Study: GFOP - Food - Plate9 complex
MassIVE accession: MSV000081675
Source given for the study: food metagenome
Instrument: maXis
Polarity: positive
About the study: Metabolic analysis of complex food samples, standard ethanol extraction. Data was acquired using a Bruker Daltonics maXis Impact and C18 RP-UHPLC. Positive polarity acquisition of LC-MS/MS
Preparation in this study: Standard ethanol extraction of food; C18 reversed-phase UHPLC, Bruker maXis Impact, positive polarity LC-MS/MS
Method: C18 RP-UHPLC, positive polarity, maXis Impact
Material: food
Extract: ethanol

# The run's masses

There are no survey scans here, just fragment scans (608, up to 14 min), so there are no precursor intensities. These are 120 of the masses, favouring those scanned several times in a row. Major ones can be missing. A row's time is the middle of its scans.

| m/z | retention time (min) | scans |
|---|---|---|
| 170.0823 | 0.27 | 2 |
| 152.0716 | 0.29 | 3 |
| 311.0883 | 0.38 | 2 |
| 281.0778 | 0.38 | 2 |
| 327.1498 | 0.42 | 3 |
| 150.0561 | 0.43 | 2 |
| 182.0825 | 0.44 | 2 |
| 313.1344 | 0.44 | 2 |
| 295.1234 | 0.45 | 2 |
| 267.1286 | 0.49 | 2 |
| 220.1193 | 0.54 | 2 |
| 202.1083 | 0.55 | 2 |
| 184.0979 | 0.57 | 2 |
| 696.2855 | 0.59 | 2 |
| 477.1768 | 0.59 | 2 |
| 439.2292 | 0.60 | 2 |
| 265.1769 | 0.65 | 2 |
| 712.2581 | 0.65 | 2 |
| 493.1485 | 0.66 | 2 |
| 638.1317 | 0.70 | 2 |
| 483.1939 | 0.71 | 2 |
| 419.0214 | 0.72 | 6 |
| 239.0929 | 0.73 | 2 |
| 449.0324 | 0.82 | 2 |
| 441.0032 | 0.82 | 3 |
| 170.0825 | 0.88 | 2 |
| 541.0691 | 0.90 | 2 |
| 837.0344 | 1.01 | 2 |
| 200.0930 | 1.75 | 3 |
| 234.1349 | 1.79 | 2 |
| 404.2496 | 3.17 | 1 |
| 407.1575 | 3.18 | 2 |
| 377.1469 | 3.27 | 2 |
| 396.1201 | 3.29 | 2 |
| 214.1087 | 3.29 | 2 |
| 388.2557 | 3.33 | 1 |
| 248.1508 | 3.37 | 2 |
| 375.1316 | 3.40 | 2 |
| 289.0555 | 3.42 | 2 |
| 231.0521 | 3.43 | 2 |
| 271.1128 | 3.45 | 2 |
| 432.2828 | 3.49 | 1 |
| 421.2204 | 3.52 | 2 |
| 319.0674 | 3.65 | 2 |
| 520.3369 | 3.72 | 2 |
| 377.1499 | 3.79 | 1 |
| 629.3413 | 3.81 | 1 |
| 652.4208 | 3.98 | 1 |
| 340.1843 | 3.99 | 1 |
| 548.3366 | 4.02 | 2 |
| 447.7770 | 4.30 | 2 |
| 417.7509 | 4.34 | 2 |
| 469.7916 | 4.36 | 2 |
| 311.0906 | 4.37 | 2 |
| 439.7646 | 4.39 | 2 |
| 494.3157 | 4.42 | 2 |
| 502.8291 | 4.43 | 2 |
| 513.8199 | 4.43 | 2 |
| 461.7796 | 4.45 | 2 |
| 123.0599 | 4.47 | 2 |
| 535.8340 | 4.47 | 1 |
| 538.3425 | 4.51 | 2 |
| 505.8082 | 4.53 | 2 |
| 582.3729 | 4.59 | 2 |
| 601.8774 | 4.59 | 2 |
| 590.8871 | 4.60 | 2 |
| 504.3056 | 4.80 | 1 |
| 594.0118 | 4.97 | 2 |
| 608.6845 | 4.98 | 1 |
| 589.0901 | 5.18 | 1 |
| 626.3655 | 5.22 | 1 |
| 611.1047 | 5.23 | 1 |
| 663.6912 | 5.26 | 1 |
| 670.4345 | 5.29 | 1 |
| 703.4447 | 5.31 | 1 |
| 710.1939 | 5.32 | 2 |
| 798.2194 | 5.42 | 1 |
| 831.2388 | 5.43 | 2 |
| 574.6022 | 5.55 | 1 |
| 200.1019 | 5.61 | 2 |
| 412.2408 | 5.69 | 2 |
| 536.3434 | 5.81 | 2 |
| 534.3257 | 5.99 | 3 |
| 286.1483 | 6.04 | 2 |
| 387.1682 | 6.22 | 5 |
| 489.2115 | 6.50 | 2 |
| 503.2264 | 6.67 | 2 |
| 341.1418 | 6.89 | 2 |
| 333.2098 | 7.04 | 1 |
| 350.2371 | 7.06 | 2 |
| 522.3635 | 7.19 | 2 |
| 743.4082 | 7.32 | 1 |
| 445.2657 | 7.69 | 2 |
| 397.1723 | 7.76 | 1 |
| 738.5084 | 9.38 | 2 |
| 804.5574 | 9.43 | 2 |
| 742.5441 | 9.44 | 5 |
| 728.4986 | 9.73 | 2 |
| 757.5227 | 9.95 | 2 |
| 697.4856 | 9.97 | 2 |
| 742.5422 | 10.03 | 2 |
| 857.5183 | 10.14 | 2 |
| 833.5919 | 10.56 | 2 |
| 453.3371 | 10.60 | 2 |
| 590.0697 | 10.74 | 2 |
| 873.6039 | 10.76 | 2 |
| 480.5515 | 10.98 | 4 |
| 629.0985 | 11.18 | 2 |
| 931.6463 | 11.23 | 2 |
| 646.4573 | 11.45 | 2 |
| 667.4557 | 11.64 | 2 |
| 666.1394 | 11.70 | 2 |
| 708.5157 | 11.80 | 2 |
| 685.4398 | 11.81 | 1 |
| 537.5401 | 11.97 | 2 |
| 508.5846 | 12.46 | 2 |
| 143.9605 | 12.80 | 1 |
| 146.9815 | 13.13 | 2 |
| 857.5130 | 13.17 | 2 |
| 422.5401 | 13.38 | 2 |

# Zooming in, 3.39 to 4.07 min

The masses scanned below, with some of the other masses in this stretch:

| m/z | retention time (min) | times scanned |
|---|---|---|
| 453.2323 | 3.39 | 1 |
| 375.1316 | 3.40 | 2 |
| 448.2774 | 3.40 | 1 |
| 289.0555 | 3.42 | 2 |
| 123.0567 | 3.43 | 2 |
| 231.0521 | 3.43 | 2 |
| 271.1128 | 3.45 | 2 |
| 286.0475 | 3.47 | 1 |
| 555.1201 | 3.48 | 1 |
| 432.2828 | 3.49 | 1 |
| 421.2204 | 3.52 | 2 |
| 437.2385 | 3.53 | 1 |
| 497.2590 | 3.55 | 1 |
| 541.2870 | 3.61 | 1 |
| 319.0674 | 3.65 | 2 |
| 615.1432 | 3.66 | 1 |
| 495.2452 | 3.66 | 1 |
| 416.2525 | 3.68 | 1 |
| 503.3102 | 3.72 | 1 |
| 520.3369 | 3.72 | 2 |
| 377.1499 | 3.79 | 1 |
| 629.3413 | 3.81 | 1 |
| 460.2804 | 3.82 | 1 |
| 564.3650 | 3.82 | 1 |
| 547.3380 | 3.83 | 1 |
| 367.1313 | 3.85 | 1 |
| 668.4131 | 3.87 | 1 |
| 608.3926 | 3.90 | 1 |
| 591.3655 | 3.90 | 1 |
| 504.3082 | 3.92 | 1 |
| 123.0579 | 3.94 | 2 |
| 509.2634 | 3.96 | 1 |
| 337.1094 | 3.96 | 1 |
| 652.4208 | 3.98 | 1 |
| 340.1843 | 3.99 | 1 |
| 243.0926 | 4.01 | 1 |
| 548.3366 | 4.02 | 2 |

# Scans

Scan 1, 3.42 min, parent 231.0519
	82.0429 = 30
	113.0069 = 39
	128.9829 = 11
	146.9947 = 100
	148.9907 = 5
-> Ranked ion formulas (unconfirmed): C10H15O2S2+ 0.58. Top candidate: [M+H]+ of C10H14O2S2. Under C10H15O2S2+: assigned product ions: 146.9947 C5H7OS2+, 128.9829 C5H5S2+, 113.0069 C5H5OS+.

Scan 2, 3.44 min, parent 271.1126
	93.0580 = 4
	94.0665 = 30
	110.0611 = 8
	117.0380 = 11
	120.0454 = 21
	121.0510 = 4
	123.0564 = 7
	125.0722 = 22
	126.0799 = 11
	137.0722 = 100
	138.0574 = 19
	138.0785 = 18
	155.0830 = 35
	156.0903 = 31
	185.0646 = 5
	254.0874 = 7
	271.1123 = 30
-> Ranked ion formulas (unconfirmed): C12H19N2O3S+ 0.84. Top candidate: [M+H]+ of C12H18N2O3S. Under C12H19N2O3S+: assigned ions: 254.0874 C12H16NO3S+, 185.0646 C9H13O2S+, 155.0830 C7H11N2O2+, 137.0722 C7H9N2O+, 125.0722 C6H9N2O+, 123.0564 C6H7N2O+, 120.0454 C7H6NO+, 117.0380 C5H9OS+, 110.0611 C6H8NO+, 94.0665 C6H8N+.

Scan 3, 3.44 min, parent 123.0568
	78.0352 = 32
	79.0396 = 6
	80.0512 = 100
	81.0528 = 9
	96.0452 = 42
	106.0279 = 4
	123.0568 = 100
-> Tentative composition C6H7N2O+. This spectrum alone may not be enough to confirm it.
Chance of each structure for C6H6N2O [M+H]+: Nicotinamide, NC(=O)c1cccnc1 51%; not listed 49%
Peak assignments: 78.0352: C5H4N+ (loss of CH3NO); 80.0512: C5H6N+ (loss of HNCO); 96.0452: C5H6NO+ (loss of HCN); 123.0568: precursor

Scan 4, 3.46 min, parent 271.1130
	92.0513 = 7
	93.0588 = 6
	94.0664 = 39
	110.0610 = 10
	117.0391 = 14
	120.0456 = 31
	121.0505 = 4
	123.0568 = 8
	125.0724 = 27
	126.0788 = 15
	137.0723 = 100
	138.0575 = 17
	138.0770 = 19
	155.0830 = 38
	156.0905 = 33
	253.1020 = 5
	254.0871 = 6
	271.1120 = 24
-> Ranked ion formulas (unconfirmed): C12H19N2O3S+ 0.80. Top candidate: [M+H]+ of C12H18N2O3S. Under C12H19N2O3S+: fragments: 254.0871 C12H16NO3S+, 253.1020 C12H17N2O2S+, 155.0830 C7H11N2O2+, 137.0723 C7H9N2O+, 125.0724 C6H9N2O+, 123.0568 C6H7N2O+, 120.0456 C7H6NO+, 110.0610 C6H8NO+, 94.0664 C6H8N+, 92.0513 C6H6N+.

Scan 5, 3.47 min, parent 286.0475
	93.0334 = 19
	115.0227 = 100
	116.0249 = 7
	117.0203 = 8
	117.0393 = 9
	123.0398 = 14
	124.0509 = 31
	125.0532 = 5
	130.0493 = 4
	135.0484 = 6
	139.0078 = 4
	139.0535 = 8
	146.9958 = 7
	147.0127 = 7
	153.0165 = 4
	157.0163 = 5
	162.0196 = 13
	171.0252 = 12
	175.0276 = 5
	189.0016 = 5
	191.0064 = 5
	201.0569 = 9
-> Formula C8H10F3N3O3S ([M+H]+), rings plus double bonds: 4. No structure assigned.
Peak assignments: 115.0227: C5H7OS+; 123.0398: C3H8FN2S+; 124.0509: C5H6N3O+; 130.0493: C3H7F3NO+; 135.0484: C5H11O2S+; 139.0535: C3H8FN2O3+; 147.0127: C5H7O3S+; 162.0196: C6H6F2NS+; 171.0252: C3H8FN2O3S+

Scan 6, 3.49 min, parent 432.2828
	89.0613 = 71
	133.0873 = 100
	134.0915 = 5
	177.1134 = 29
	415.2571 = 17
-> [M+NH4]+ of C18H38O10, probably Nonaethylene glycol, OCCOCCOCCOCCOCCOCCOCCOCCOCCO. Likely class: Organooxygen compounds.
Chance of each structure for C18H38O10 [M+NH4]+: Nonaethylene glycol, OCCOCCOCCOCCOCCOCCOCCOCCOCCO 87%; not listed 13%
Peak assignments: 89.0613: C4H9O2+ from *CCOCCO; 133.0873: C6H13O3+ from *CCOCCOCCO; 177.1134: C8H17O4+ from *CCOCCOCCOCCO; 415.2571: C18H39O10+ (loss of NH3)

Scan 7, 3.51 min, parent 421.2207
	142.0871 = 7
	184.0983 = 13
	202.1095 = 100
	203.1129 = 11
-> Tentatively CC(C)(CO)C(O)C(=O)NCCC(=O)OCC(C)(C)C(O)C(=O)NCCC(=O)O or a related isomer (C18H32N2O9, [M+H]+).
Chance of each structure for C18H32N2O9 [M+H]+: CC(C)(CO)C(O)C(=O)NCCC(=O)OCC(C)(C)C(O)C(=O)NCCC(=O)O 28%; CC(C)(CO)C(O)C(=O)NCCC(=O)OC(=O)CCNC(=O)C(O)C(C)(C)CO 26%; not listed 46%
Peak assignments: 142.0871: C7H12NO2+; 184.0983: C9H14NO3+; 202.1095: C9H16NO4+

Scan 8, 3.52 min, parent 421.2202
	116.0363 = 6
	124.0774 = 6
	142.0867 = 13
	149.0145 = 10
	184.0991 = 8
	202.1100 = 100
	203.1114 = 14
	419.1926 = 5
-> Tentatively CC(C)(CO)C(O)C(=O)NCCC(=O)OCC(C)(C)C(O)C(=O)NCCC(=O)O or a related isomer (C18H32N2O9, [M+H]+). Likely class: Carboxylic acids and derivatives.
Chance of each structure for C18H32N2O9 [M+H]+: CC(C)(CO)C(O)C(=O)NCCC(=O)OCC(C)(C)C(O)C(=O)NCCC(=O)O 28%; CC(C)(CO)C(O)C(=O)NCCC(=O)OC(=O)CCNC(=O)C(O)C(C)(C)CO 26%; not listed 46%
Peak assignments: 116.0363: C4H6NO3+; 124.0774: C7H10NO+; 142.0867: C7H12NO2+; 184.0991: C9H14NO3+; 202.1100: C9H16NO4+

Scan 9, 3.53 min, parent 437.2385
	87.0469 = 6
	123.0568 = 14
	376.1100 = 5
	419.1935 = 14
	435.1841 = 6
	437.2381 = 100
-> Appears at about the same time as scan 6, and together they fit one molecule, C18H38O10, as [M+NH4]+ there and [M+Na]+ here. So this ion is probably C18H38NaO10+.

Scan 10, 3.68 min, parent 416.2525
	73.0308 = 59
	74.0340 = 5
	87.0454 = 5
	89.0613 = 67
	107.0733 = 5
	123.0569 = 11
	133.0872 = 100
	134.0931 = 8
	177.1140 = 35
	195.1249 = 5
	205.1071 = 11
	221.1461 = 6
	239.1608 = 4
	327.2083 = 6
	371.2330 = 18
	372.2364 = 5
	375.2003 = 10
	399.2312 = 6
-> Likely formula C17H34O10 ([M+NH4]+, ion C17H38NO10+). Likely class: Carboxylic acids and derivatives.
Chance of each structure for C17H34O10 [M+NH4]+: O=COCCOCCOCCOCCOCCOCCOCCOCCO (in silico) 21%; not listed 79%
Peak assignments: 87.0454: C4H7O2+; 89.0613: C4H9O2+; 133.0872: C6H13O3+; 177.1140: C8H17O4+; 195.1249: C8H19O5+; 371.2330: C16H35O9+ (loss of CH3NO)

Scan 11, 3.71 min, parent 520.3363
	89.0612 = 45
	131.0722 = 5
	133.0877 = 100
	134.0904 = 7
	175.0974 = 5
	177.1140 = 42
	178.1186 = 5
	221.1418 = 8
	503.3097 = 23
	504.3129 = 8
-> Level 3: C22H46O12 | [M+NH4]+ | undecaethylene glycol or isomer | C(O)COCCOCCOCCOCCOCCOCCOCCOCCOCCOCCO. Class: Organooxygen compounds.
Peak assignments: 89.0612: C4H9O2+; 131.0722: C6H11O3+; 133.0877: C6H13O3+; 175.0974: C8H15O4+; 177.1140: C8H17O4+; 503.3097: C22H47O12+ (loss of NH3)

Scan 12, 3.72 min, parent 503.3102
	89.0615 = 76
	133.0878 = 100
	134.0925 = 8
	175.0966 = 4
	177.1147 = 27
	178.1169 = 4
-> Appears at about the same time as scan 11, and the two masses fit one molecule, C22H46O12, as [M+NH4]+ there and [M+H]+ here. [M+H]+, C22H46O12, O(CCOCCOCCO)CCOCCOCCOCCOCCOCCOCCOCCO, undecaethylene glycol [level 2]. Compound class: Organic oxygen compounds / Organooxygen compounds.
Peak assignments: 89.0615: C4H9O2+ from *CCOCCO; 133.0878: C6H13O3+ from *CCOCCOCCO; 177.1147: C8H17O4+ from *CCOCCOCCOCCO

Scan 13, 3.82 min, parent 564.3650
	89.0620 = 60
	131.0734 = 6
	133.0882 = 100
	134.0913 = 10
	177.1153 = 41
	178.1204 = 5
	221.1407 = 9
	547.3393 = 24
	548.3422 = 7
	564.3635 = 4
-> Tentative composition C24H54NO13+. A better scan would help confirm this.

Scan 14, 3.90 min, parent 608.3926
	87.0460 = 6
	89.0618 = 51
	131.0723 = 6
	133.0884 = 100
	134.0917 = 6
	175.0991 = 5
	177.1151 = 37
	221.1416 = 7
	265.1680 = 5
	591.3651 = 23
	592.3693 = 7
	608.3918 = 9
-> Neutral losses: NH3 to 591.3651. By mass alone: 131.0723 C6H11O3+.

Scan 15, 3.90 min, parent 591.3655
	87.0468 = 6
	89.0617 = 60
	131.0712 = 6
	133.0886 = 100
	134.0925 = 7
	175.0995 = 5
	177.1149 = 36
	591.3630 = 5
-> Tentative composition C26H55O14+. This ion alone may not settle the call. Some main peaks are unassigned, so the spectrum may be mixed.

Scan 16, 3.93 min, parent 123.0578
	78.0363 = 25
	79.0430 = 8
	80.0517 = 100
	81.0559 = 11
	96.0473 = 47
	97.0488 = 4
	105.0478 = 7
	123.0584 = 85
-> Neutral losses: HCN to 96.0473, HNCO to 80.0517, CH3NO to 78.0363.

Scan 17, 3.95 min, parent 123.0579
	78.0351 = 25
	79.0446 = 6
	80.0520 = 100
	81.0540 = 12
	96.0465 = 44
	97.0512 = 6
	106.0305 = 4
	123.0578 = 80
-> Neutral losses: HCN to 96.0465, HNCO to 80.0520. By mass alone: 78.0351 C5H4N+.

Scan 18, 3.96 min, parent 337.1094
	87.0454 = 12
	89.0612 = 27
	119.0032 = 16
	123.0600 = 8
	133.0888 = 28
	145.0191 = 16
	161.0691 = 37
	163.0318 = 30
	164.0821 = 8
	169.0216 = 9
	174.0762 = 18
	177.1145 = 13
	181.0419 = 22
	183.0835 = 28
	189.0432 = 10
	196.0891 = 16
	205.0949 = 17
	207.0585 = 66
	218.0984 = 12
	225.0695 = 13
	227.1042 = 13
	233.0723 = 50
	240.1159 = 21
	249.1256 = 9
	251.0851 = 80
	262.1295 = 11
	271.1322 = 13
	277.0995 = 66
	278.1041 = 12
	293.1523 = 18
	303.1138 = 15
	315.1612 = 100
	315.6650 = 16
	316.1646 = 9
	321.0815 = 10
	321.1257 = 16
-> Neutral losses: C2H8NO4P to 196.0891. By mass alone: 89.0612 C4H9O2+, 87.0454 C4H7O2+. Possible markers: 89.0612 (polyethylene glycol unit).

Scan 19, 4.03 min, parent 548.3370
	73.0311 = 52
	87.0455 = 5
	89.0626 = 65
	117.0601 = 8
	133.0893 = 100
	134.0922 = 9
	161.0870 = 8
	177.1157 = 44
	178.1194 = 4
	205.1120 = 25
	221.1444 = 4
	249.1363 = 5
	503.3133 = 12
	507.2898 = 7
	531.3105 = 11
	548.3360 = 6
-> Neutral losses: NH3 to 531.3105. By mass alone: 87.0455 C4H7O2+.

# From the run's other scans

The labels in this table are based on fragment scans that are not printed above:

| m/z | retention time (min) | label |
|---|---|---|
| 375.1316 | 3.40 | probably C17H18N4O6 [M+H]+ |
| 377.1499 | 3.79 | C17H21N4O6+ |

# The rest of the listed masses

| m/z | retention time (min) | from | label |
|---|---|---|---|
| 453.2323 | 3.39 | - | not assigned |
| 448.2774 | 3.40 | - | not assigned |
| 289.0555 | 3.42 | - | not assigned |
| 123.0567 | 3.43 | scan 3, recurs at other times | tentatively C6H7N2O+ (perhaps background, or a peak's tail) |
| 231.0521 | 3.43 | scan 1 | not assigned |
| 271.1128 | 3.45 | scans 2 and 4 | not assigned |
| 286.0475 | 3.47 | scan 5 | probably C8H10F3N3O3S [M+H]+ |
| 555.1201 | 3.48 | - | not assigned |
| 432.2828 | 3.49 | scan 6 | likely Nonaethylene glycol, C18H38O10 [M+NH4]+, usually a lab contaminant |
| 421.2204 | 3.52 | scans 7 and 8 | tentatively CC(C)(CO)C(O)C(=O)NCCC(=O)OCC(C)(C)C(O)C(=O)NCCC(=O)O or an isomer, C18H32N2O9 [M+H]+ |
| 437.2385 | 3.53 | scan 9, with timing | probably [M+Na]+ of the molecule that gives 432.2828 (likely Nonaethylene glycol), usually a lab contaminant |
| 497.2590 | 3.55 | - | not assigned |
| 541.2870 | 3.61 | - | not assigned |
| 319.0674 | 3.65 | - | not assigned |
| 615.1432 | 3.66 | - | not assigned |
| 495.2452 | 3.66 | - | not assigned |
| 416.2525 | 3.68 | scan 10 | probably C17H34O10 [M+NH4]+ |
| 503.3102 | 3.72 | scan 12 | putatively undecaethylene glycol, C22H46O12 [M+H]+, usually a lab contaminant |
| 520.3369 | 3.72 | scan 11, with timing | probably [M+NH4]+ of the molecule that gives 503.3102 (putatively undecaethylene glycol), usually a lab contaminant |
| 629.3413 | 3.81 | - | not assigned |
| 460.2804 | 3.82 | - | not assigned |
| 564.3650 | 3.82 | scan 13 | tentatively C24H54NO13+, in a PEG-type series, so probably a contaminant |
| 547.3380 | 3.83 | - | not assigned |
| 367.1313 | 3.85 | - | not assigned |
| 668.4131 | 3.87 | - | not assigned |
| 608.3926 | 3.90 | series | probably an ethoxylated polymer, in a series 44.026 Da apart in neutral mass |
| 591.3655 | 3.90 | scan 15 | tentatively C26H55O14+ (the spectrum may be mixed) |
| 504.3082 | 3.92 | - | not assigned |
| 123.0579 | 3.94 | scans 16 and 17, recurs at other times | not assigned (perhaps background, or a peak's tail) |
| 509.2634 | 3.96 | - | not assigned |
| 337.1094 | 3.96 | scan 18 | not assigned |
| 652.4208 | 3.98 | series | probably an ethoxylated polymer, in a series 44.026 Da apart in neutral mass |
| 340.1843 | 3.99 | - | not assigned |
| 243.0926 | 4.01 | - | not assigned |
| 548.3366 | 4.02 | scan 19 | not assigned |

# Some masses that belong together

- At 3.49 min, 2 masses probably come from one molecule, likely Nonaethylene glycol (C18H38O10), usually a lab contaminant: 432.2828 [M+NH4]+ and 437.2385 [M+Na]+.
- At 3.72 min, 2 masses probably come from one molecule, putatively undecaethylene glycol (C22H46O12), usually a lab contaminant: 503.3102 [M+H]+ and 520.3369 [M+NH4]+.